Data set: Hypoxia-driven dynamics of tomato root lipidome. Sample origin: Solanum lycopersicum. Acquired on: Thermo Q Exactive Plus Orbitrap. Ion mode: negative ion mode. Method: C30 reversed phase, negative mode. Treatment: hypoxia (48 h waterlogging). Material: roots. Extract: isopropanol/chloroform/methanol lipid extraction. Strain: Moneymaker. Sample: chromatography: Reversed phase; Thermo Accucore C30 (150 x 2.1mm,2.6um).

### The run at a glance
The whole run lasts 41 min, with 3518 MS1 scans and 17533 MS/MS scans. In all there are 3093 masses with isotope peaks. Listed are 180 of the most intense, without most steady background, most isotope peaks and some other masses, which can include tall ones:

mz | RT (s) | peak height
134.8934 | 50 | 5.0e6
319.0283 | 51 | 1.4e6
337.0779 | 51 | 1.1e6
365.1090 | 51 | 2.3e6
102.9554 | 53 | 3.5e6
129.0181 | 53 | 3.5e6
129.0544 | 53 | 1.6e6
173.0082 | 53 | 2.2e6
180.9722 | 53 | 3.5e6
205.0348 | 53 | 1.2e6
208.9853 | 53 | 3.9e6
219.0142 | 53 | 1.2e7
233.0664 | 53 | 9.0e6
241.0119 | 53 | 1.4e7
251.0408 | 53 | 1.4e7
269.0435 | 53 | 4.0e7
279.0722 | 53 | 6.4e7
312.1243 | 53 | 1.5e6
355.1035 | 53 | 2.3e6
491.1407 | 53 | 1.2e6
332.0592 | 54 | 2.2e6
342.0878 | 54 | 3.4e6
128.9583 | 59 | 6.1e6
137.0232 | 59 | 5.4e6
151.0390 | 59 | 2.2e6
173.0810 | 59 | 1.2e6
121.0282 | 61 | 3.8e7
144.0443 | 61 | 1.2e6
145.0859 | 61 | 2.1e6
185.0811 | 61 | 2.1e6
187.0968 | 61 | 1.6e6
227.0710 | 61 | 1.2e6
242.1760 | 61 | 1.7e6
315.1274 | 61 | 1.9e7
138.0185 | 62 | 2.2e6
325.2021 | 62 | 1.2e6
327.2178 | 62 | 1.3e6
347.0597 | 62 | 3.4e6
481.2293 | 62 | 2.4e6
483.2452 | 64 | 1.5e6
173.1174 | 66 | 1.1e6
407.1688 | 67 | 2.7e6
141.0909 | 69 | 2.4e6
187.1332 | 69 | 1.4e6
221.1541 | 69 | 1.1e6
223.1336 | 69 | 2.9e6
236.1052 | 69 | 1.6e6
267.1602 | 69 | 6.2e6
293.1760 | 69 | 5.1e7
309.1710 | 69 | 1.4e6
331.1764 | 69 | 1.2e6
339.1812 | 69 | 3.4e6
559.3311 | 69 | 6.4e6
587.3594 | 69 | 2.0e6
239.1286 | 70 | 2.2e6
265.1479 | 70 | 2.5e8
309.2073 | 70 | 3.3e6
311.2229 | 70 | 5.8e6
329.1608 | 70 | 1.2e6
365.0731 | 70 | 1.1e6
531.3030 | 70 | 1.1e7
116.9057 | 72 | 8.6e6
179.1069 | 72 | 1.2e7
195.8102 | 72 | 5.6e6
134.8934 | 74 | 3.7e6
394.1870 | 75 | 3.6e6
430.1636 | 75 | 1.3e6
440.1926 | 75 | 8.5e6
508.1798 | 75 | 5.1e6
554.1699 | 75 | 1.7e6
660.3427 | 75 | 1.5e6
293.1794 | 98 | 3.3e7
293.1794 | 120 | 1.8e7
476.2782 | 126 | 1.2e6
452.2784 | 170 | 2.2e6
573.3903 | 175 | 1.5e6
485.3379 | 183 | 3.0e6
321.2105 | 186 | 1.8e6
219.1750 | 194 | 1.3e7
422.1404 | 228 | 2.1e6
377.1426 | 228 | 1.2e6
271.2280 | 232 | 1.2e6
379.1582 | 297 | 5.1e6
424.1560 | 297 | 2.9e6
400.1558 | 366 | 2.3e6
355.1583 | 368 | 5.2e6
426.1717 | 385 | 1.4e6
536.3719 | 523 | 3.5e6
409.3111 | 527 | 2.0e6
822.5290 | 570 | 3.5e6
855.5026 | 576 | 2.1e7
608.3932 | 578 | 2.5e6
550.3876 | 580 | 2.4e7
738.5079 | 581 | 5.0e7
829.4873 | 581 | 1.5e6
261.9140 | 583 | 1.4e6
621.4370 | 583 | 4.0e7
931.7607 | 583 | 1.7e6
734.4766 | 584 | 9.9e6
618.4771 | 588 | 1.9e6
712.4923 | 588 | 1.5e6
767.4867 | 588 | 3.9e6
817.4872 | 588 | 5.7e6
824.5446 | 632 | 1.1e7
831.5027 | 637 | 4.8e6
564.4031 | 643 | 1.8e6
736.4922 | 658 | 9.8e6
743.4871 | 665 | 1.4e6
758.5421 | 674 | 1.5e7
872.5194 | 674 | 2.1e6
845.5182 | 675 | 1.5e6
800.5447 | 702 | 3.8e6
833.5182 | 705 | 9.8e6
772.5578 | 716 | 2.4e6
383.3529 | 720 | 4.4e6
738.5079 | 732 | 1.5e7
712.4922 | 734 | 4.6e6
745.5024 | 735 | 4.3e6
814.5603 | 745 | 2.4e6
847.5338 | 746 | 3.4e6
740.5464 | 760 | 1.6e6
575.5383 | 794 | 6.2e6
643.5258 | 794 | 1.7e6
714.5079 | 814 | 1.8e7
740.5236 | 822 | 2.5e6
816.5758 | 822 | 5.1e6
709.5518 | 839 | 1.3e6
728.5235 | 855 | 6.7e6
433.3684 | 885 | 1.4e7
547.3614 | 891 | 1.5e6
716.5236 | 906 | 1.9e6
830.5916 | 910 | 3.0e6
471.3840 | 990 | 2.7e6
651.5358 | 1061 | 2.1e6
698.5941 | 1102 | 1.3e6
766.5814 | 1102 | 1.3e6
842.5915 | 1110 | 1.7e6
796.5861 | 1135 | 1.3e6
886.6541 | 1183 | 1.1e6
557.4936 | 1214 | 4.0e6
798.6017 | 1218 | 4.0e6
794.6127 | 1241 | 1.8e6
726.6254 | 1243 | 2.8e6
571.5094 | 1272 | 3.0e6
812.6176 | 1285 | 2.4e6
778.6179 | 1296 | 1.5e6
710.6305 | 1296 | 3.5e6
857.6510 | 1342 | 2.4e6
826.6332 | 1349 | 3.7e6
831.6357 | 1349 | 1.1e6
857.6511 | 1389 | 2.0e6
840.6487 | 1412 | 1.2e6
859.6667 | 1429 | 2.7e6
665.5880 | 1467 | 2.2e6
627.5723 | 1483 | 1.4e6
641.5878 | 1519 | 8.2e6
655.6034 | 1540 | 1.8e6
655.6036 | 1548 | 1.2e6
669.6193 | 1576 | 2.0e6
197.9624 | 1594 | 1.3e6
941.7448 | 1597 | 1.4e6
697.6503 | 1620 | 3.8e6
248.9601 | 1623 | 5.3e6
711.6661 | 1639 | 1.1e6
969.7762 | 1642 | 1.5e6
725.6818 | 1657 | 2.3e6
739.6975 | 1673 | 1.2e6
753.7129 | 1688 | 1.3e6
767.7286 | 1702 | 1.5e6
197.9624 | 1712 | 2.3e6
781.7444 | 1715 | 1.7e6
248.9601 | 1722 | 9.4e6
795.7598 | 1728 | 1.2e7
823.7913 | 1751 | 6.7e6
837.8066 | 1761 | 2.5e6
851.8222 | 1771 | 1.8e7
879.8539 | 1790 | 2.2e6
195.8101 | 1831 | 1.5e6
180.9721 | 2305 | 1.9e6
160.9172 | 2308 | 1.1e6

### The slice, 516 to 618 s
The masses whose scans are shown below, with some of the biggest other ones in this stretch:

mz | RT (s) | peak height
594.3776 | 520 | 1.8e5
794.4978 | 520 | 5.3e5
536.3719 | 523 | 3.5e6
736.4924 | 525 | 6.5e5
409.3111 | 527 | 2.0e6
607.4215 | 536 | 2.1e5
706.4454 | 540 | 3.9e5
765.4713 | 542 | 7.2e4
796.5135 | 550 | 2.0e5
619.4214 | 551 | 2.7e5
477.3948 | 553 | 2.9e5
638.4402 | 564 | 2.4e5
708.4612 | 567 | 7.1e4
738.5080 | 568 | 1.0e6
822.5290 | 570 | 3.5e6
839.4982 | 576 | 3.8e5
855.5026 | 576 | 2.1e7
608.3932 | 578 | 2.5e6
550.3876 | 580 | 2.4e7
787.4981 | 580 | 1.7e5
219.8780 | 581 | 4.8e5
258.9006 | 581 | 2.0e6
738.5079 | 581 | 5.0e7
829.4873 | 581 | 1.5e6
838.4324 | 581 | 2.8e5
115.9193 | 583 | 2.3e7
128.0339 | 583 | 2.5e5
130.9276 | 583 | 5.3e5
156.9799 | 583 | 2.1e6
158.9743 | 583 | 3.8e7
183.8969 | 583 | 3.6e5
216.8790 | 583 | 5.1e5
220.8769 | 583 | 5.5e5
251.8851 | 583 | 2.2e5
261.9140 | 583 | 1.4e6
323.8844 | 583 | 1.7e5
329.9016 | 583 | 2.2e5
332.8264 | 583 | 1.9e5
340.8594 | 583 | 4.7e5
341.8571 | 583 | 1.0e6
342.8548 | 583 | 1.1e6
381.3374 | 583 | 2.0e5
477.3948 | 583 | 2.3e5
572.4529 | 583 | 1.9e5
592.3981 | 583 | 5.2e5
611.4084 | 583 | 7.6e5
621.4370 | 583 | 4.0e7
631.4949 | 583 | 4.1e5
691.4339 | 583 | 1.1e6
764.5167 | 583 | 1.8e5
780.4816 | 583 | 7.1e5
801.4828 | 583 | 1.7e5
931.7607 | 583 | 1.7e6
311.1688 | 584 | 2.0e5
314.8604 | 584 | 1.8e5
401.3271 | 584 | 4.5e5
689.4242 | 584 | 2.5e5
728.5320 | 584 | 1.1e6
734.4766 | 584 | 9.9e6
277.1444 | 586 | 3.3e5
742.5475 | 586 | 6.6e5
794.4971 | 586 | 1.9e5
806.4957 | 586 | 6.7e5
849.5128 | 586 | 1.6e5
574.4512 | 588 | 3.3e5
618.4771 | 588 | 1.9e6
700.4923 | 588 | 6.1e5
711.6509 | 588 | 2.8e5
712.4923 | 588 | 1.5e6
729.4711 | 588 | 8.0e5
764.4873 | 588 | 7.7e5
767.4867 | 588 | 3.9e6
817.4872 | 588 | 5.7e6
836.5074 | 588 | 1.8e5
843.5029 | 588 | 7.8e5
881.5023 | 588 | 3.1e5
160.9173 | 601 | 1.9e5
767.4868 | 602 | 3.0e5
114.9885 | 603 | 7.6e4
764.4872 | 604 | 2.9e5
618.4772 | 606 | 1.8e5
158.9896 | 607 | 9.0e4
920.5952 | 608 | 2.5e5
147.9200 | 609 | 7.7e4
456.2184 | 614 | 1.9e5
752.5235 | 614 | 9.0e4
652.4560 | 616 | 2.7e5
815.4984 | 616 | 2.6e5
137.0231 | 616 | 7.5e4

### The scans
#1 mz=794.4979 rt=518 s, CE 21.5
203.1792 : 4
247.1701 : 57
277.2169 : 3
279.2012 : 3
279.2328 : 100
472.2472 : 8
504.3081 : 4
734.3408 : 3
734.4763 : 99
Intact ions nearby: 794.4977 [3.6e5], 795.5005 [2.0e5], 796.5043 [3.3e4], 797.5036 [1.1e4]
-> The fragments point to phosphatidylcholine: PC 16:4_18:2, C42H72NO8P, [M+HCOO]-. Chain lengths come from the fragments; sn-positions and double-bond positions are open.
Peaks:
  247.1701 C16H23O2-
  279.2328 C18H31O2-
  472.2472 C23H39NO7P-
  734.4763 C41H69NO8P-

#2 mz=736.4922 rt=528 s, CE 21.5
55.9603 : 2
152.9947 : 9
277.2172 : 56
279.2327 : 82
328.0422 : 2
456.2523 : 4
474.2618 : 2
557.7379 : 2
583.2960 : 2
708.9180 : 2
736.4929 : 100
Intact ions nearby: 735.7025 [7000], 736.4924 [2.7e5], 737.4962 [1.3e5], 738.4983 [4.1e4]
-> Ion C41H71NO8P-, likely [M-H]- of C41H72NO8P; structure open. Class: Glycerophospholipids.
Peaks:
  152.9947 C3H6O5P-
  277.2172 C18H29O2-
  279.2327 C18H31O2-
  456.2523 C23H39NO6P-
  736.4929 precursor

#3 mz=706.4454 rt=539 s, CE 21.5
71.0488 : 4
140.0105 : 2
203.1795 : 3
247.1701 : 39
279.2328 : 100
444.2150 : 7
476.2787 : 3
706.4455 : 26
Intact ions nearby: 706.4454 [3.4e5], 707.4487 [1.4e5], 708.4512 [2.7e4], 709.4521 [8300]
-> phosphatidylethanolamine; PE 16:4_18:2; C39H66NO8P; [M-H]-. Chain lengths come from the fragments; sn-positions and double-bond positions are open.
Peaks:
  247.1701 C16H23O2-
  279.2328 C18H31O2-
  444.2150 C21H35NO7P-
  706.4455 precursor

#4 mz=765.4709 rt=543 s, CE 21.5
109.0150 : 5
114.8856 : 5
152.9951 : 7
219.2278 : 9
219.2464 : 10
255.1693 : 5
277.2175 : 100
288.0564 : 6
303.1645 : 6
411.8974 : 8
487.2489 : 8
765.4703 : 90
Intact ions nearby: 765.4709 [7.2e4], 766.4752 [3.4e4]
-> The fragments point to phosphatidylglycerol (or its isomer BMP): PG 18:3_18:3, C42H71O10P, [M-H]-.
Peaks:
  109.0150 C2H5O5-
  152.9951 C3H6O5P-
  277.2175 C18H29O2-
  765.4703 precursor

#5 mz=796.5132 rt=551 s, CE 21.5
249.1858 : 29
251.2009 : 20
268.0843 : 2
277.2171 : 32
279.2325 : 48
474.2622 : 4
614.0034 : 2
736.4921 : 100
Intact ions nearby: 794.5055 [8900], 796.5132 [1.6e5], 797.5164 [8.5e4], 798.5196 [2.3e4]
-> PC 34:5, C42H74NO8P, [M+HCOO]-; phosphatidylcholine by its class-specific fragments. Sum composition; the individual chains are not resolved.
Peaks:
  249.1858 C16H25O2-
  251.2009 C16H27O2-
  277.2171 C18H29O2-
  279.2325 C18H31O2-
  736.4921 C41H71NO8P-

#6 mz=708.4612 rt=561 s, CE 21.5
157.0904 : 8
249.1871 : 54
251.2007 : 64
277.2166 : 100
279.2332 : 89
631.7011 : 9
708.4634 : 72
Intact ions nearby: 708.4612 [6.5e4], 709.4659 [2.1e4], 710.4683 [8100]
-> Ion C39H67NO8P-, likely [M-H]- of C39H68NO8P; structure open. Class: Glycerophospholipids.
Peaks:
  251.2007 C16H27O2-
  277.2166 C18H29O2-
  279.2332 C18H31O2-
  708.4634 precursor

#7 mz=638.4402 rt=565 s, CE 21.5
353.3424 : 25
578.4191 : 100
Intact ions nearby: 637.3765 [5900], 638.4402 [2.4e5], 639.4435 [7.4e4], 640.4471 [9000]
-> Composition C32H65NO9P-; not identified further.
Peaks:
  353.3424 C23H45O2-
  578.4191 C30H61NO7P-

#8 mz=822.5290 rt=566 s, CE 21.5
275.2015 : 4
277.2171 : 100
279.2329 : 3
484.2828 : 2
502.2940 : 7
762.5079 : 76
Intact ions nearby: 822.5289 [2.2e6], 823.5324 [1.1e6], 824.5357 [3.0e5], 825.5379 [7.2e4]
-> Fragments are those of a phosphatidylcholine. Mass fits PC 18:3_18:3, C44H76NO8P, as [M+HCOO]-.
Peaks:
  275.2015 C18H27O2-
  277.2171 C18H29O2-
  502.2940 C25H45NO7P-
  762.5079 C43H73NO8P-

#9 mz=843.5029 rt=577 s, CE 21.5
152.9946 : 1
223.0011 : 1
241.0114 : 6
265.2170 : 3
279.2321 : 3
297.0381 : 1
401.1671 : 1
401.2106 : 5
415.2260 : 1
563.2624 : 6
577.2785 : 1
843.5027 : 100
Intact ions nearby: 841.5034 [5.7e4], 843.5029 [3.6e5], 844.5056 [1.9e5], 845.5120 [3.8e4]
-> [M-H]- of PI 17:2_18:2, C44H77O13P (rule-based lipid annotation).
Peaks:
  223.0011 C6H8O7P-
  241.0114 C6H10O8P-
  265.2170 C17H29O2-
  279.2321 C18H31O2-
  297.0381 C9H14O9P-
  415.2260 C21H36O6P-
  563.2624 C26H44O11P-
  577.2785 C27H46O11P-
  843.5027 precursor

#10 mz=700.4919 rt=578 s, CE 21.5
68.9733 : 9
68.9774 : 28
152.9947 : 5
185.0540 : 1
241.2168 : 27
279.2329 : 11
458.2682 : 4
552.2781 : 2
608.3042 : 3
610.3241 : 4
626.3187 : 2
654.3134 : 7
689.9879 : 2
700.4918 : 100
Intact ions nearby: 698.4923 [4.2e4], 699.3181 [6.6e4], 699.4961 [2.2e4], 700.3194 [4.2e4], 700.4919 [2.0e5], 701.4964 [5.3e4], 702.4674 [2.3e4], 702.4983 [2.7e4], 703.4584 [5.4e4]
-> Ion C38H71NO8P-, likely [M-H]- of C38H72NO8P; structure open. Class: Glycerophospholipids.
Peaks:
  152.9947 C3H6O5P-
  241.2168 C15H29O2-
  279.2329 C18H31O2-
  458.2682 C23H41NO6P-
  700.4918 precursor

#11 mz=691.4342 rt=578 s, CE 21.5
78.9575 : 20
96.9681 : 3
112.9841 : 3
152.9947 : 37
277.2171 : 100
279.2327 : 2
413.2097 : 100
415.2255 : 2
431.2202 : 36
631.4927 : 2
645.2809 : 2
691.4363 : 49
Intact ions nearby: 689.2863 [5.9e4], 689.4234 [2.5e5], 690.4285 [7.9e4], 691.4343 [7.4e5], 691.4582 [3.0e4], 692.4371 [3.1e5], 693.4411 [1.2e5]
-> phosphatidic acid; PA 18:3_18:3; C39H65O8P; [M-H]-.
Peaks:
  277.2171 C18H29O2-
  413.2097 C21H34O6P-
  431.2202 C21H36O7P-
  691.4363 precursor

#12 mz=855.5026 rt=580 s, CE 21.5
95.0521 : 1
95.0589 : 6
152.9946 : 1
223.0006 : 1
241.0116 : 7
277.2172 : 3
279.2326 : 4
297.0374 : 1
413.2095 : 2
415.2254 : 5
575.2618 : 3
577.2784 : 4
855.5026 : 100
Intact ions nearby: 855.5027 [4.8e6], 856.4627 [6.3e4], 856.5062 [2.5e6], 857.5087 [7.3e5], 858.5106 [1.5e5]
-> Level 3: PI 18:2_18:3 | C45H77O13P | [M-H]-. Chain lengths come from the fragments; sn-positions and double-bond positions are open.
Peaks:
  223.0006 C6H8O7P-
  241.0116 C6H10O8P-
  277.2172 C18H29O2-
  279.2326 C18H31O2-
  297.0374 C9H14O9P-
  413.2095 C21H34O6P-
  415.2254 C21H36O6P-
  575.2618 C27H44O11P-
  577.2784 C27H46O11P-
  855.5026 precursor

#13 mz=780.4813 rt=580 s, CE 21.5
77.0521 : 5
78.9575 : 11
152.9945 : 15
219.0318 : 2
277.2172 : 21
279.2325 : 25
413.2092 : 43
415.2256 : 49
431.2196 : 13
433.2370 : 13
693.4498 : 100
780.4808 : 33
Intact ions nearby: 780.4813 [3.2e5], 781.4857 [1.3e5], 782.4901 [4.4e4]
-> PS 18:2_18:3, C42H72NO10P, [M-H]-; phosphatidylserine by its class-specific fragments. Chain lengths come from the fragments; sn-positions and double-bond positions are open.
Peaks:
  277.2172 C18H29O2-
  279.2325 C18H31O2-
  413.2092 C21H34O6P-
  415.2256 C21H36O6P-
  431.2196 C21H36O7P-
  433.2370 C24H36NO4P-•
  693.4498 C39H66O8P-
  780.4808 precursor

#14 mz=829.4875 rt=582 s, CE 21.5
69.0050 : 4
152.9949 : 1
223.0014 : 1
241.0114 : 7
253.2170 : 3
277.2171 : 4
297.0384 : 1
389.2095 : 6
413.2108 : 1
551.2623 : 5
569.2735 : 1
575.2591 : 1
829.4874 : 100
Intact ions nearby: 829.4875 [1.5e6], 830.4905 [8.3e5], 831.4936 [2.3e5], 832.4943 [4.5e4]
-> PI 16:1_18:3, C43H75O13P, [M-H]-; phosphatidylinositol by its class-specific fragments. Double-bond positions are not determined.
Peaks:
  152.9949 C3H6O5P-
  223.0014 C6H8O7P-
  241.0114 C6H10O8P-
  253.2170 C16H29O2-
  277.2171 C18H29O2-
  297.0384 C9H14O9P-
  389.2095 C19H34O6P-
  413.2108 C28H29O3-
  551.2623 C25H44O11P-
  569.2735 C25H46O12P-
  829.4874 precursor

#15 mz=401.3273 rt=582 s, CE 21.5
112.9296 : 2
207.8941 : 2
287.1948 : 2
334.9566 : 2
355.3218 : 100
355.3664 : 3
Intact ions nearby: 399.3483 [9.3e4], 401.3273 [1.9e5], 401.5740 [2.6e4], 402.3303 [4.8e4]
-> Composition C23H45O5-; not identified further.
Peaks:
  355.3218 C22H43O3-

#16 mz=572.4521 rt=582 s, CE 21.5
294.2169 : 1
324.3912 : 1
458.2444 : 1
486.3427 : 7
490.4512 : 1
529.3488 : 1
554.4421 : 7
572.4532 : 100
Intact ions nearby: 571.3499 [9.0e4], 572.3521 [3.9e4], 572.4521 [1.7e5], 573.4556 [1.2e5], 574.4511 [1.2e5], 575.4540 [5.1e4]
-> Precursor loses H2O to 554.4421. Ranked ion formulas (unconfirmed): C32H62NO7-, score 0.77. If right, neutral C32H63NO7, [M-H]-. Under C32H62NO7-: assigned product ions: 554.4421 C32H60NO6-, 486.3427 C26H48NO7-. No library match.

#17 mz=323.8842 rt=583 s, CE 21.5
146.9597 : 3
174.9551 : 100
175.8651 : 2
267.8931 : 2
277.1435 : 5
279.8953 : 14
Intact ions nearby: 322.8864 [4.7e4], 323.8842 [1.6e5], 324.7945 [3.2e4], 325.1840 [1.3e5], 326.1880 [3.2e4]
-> Likely inorganic or metal-containing ion.

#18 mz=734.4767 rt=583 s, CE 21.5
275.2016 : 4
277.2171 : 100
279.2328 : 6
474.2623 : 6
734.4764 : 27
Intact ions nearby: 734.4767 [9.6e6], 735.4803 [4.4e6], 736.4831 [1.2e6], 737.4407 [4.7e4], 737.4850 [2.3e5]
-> phosphatidylethanolamine; PE 18:3_18:3; C41H70NO8P; [M-H]-.
Peaks:
  275.2016 C18H27O2-
  277.2171 C18H29O2-
  279.2328 C18H31O2-
  474.2623 C23H41NO7P-
  734.4764 precursor

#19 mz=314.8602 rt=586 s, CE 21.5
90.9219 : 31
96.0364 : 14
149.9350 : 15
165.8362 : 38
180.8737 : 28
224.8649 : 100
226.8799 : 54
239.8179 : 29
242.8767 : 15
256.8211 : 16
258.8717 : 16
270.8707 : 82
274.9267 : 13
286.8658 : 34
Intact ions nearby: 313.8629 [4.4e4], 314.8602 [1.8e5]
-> Likely inorganic or metal-containing ion.

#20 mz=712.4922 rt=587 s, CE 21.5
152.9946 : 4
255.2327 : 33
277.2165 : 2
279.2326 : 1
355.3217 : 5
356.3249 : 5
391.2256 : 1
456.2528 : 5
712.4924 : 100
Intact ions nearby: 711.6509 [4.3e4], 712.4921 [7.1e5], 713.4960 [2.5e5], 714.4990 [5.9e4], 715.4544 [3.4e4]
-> Lipid PE 34:3 (C39H72NO8P, [M-H]-); chains and positions are not fixed.
Peaks:
  255.2327 C16H31O2-
  277.2165 C18H29O2-
  355.3217 C22H43O3-
  456.2528 C23H39NO6P-
  712.4924 precursor

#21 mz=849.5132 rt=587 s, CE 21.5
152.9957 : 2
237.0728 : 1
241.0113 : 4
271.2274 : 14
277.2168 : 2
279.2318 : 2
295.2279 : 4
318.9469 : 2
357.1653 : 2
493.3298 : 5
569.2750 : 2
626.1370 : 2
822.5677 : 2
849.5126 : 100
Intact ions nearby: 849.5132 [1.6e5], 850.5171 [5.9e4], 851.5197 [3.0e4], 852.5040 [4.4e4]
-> Ion C43H78O14P-, likely [M-H]- of C43H79O14P; structure open. Class: Glycerophospholipids.
Peaks:
  152.9957 C3H6O5P-
  241.0113 C6H10O8P-
  271.2274 C16H31O3-
  277.2168 C18H29O2-
  279.2318 C18H31O2-
  295.2279 C18H31O3-
  357.1653 C28H21-
  493.3298 C25H50O7P-
  849.5126 precursor

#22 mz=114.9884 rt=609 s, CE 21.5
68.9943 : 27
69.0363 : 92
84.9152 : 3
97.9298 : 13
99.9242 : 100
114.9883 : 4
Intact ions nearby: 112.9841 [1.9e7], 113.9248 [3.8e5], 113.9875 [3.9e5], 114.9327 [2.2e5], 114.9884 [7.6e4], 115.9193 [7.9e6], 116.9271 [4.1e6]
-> Likely inorganic or metal-containing ion. This scan alone may not settle the call. The spectrum may be mixed.

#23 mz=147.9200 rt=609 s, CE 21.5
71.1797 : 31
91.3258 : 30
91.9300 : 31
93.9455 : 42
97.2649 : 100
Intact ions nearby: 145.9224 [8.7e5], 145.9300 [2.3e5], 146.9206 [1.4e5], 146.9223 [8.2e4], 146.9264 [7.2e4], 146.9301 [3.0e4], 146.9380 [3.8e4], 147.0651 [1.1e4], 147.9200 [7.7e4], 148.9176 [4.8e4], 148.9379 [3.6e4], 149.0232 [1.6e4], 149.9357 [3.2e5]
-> Likely inorganic or metal-containing ion. This scan alone may not settle the call.

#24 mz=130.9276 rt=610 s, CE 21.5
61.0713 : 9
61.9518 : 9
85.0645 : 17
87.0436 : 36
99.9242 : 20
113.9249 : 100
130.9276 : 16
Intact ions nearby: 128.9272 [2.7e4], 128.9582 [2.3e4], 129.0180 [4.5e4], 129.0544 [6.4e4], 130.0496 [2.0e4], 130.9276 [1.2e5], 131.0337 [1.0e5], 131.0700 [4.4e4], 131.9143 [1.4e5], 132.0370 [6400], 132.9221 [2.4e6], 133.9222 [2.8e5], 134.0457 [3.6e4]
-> Likely inorganic or metal-containing ion. The spectrum may be mixed.

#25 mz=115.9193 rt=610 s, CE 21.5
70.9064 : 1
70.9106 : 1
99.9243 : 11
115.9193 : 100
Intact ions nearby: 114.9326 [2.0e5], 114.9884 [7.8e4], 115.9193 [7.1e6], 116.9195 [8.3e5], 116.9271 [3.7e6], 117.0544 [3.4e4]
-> Likely inorganic or metal-containing ion. This scan alone may not settle the call.

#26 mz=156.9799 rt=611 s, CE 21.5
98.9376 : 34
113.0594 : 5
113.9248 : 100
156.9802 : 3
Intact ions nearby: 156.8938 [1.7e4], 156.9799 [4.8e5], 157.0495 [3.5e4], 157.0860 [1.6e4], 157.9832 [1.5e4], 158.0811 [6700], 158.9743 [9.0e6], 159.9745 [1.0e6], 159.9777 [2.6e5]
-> Likely inorganic or metal-containing ion.

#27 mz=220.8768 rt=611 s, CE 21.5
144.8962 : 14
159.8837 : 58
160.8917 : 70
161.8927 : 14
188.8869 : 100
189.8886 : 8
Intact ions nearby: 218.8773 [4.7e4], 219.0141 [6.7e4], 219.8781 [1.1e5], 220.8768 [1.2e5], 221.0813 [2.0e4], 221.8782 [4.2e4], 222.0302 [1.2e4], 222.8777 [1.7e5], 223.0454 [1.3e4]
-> Likely inorganic or metal-containing ion.

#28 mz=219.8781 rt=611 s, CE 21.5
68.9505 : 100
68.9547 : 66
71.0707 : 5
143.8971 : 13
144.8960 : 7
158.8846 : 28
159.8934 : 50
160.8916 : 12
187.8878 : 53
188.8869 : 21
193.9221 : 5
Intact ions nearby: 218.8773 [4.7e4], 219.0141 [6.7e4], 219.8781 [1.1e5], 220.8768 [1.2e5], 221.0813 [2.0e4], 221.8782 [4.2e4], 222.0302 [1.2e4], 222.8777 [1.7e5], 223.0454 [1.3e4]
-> Likely inorganic or metal-containing ion.

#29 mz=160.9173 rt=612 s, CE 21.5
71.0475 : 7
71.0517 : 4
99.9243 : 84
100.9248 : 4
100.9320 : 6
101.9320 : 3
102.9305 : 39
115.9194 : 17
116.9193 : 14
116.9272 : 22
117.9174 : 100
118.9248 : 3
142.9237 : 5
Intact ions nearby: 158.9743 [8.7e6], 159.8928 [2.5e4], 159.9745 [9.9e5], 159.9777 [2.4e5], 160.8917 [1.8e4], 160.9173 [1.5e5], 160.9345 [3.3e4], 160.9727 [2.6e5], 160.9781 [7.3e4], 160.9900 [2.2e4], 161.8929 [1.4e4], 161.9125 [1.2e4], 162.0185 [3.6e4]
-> Likely inorganic or metal-containing ion. The spectrum may be mixed.

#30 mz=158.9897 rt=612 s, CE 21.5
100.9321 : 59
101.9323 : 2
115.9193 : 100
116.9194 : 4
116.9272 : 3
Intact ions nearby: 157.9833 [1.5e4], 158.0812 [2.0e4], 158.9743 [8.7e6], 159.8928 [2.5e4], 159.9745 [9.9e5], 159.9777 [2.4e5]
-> Likely inorganic or metal-containing ion. The spectrum may be mixed.

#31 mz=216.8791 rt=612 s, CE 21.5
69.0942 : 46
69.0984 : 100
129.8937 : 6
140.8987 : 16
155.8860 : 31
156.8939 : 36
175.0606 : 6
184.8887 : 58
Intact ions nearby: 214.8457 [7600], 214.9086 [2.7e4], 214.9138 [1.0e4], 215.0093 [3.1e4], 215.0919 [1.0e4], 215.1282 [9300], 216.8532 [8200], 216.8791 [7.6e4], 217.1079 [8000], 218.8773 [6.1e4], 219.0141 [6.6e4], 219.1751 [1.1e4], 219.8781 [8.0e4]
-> Likely inorganic or metal-containing ion.

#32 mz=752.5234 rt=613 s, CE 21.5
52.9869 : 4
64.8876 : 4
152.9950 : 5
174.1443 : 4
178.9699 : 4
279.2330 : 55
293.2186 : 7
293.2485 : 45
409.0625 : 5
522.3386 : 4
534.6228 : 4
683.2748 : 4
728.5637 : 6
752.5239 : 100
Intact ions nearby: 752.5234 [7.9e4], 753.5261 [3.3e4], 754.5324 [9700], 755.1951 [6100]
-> Ion formula probably C42H75NO8P-.
Peaks:
  152.9950 C3H6O5P-
  279.2330 C18H31O2-
  293.2485 C19H33O2-
  752.5239 precursor

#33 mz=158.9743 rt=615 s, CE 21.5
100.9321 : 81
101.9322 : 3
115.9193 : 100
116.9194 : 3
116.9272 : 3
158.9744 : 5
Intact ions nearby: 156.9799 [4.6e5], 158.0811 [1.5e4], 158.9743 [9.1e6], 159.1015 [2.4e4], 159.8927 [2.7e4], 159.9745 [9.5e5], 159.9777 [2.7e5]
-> Likely inorganic or metal-containing ion.

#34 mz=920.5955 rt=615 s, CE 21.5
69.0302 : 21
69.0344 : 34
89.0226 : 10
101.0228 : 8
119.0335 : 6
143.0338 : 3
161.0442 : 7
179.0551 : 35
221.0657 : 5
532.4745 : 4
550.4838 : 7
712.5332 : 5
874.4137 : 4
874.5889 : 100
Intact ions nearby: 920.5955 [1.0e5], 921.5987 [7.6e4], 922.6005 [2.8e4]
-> Ion formula probably C47H86NO16-.
Peaks:
  69.0344 C4H5O-
  179.0551 C6H11O6-
  221.0657 C8H13O7-
  532.4745 C34H62NO3-
  550.4838 C34H64NO4-
  874.5889 C46H84NO14-

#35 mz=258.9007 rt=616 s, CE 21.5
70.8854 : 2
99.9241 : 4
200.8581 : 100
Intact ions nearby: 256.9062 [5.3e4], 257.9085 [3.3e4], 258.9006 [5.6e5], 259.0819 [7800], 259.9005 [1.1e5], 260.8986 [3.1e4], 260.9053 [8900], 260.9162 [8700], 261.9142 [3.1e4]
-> Likely inorganic or metal-containing ion. This scan alone may not settle the call.

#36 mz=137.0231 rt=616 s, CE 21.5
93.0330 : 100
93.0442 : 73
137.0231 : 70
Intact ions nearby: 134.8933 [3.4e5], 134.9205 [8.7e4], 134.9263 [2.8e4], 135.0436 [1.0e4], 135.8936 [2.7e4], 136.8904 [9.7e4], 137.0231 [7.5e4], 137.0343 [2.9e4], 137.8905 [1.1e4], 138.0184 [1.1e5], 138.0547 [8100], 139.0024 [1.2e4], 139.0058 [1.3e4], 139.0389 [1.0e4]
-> Likely inorganic or metal-containing ion. This scan alone may not settle the call. The spectrum may be mixed.

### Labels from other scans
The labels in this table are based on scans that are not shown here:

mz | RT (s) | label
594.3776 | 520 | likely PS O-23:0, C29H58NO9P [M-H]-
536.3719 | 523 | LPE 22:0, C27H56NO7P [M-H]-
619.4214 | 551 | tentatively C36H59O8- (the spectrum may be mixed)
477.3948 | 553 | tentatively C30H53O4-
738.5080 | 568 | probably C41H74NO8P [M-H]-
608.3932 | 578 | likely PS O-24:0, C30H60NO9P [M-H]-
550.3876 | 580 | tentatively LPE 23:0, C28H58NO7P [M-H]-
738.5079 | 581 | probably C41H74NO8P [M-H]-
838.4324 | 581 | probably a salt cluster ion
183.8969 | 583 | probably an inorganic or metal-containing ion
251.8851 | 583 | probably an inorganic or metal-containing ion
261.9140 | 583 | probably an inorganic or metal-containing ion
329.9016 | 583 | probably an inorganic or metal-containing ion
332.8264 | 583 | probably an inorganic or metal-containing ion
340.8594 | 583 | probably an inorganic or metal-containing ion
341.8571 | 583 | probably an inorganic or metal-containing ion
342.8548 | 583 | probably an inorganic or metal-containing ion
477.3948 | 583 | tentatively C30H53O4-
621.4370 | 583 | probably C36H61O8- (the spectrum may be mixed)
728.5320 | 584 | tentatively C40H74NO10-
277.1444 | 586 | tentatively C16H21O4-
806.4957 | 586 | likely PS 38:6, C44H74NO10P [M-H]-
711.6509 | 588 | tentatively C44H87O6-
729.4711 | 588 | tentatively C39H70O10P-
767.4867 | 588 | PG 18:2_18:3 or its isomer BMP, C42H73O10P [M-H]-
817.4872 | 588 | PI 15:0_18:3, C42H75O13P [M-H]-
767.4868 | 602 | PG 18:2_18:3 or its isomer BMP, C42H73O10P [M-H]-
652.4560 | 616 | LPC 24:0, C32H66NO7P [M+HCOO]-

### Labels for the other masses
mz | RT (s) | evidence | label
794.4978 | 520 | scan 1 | PC 16:4_18:2, C42H72NO8P [M+HCOO]-
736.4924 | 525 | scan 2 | probably C41H72NO8P [M-H]-
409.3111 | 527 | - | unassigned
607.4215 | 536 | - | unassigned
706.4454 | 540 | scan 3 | PE 16:4_18:2, C39H66NO8P [M-H]-
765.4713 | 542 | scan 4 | PG 18:3_18:3 or its isomer BMP, C42H71O10P [M-H]-
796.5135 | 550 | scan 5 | PC 34:5, C42H74NO8P [M+HCOO]-
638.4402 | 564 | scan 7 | C32H65NO9P-
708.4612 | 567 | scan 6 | probably C39H68NO8P [M-H]-
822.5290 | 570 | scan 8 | PC 18:3_18:3, C44H76NO8P [M+HCOO]-
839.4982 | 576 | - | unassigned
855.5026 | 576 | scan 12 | PI 18:2_18:3, C45H77O13P [M-H]-
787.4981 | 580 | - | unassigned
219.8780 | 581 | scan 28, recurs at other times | probably an inorganic or metal-containing ion (perhaps background, or a peak's tail)
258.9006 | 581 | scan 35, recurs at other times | probably an inorganic or metal-containing ion (perhaps background, or a peak's tail)
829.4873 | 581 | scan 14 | PI 16:1_18:3, C43H75O13P [M-H]-
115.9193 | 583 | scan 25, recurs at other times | probably an inorganic or metal-containing ion (perhaps background, or a peak's tail)
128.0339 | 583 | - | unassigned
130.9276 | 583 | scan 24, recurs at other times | probably an inorganic or metal-containing ion (perhaps background, or a peak's tail)
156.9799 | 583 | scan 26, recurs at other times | probably an inorganic or metal-containing ion (perhaps background, or a peak's tail)
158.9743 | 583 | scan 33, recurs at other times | probably an inorganic or metal-containing ion (perhaps background, or a peak's tail)
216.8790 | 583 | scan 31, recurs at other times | probably an inorganic or metal-containing ion (perhaps background, or a peak's tail)
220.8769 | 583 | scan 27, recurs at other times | probably an inorganic or metal-containing ion (perhaps background, or a peak's tail)
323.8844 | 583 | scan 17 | probably an inorganic or metal-containing ion
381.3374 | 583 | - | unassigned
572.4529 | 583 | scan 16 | unassigned
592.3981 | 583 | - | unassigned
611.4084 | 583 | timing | probably [M+Cl]- of the molecule that gives 621.4370 (C35H60O6)
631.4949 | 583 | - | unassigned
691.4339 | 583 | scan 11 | PA 18:3_18:3, C39H65O8P [M-H]-
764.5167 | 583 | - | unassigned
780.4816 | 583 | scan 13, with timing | PS 18:2_18:3, C42H72NO10P [M-H]-, though it may just be [M+HCOO]- of the molecule that gives 734.4766 (PE 18:3_18:3)
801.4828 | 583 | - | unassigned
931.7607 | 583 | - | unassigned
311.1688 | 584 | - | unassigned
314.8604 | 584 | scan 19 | probably an inorganic or metal-containing ion
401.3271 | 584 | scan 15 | C23H45O5-
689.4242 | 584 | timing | probably [M+HCOO+HCOONa]- of the molecule that gives 621.4370 (C35H60O6)
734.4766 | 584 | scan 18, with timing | PE 18:3_18:3, C41H70NO8P [M-H]-, though it may just be [M+Na-2H]- of the molecule that gives 712.4923 (PE 34:3)
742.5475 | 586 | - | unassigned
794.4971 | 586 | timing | probably [M-H+CH3COONa]- of the molecule that gives 712.4923 (PE 34:3)
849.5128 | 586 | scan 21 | probably C43H79O14P [M-H]-
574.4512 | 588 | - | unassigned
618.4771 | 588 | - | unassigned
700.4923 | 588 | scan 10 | probably C38H72NO8P [M-H]-
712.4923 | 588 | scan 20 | PE 34:3, C39H72NO8P [M-H]-
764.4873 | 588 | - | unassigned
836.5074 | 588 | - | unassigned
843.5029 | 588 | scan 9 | PI 17:2_18:2, C44H77O13P [M-H]-
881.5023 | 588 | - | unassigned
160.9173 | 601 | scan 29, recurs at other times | probably an inorganic or metal-containing ion (perhaps background, or a peak's tail)
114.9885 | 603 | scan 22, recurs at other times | probably an inorganic or metal-containing ion (perhaps background, or a peak's tail)
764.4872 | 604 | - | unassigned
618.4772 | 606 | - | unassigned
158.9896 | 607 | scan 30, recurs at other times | probably an inorganic or metal-containing ion (perhaps background, or a peak's tail)
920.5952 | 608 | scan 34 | tentatively C47H86NO16-
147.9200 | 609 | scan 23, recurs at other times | probably an inorganic or metal-containing ion (perhaps background, or a peak's tail)
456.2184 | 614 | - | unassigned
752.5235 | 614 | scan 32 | tentatively C42H75NO8P-
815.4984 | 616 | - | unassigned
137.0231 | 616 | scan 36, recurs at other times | probably an inorganic or metal-containing ion (perhaps background, or a peak's tail)

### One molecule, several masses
- At 583 s, 3 masses probably come from one molecule, C35H60O6: 621.4370 [M+HCOO]-, 611.4084 [M+Cl]- and 689.4242 [M+HCOO+HCOONa]-.
- At 588 s, 2 masses probably come from one molecule, PE 34:3 (C39H72NO8P): 712.4923 [M-H]- and 794.4971 [M-H+CH3COONa]-.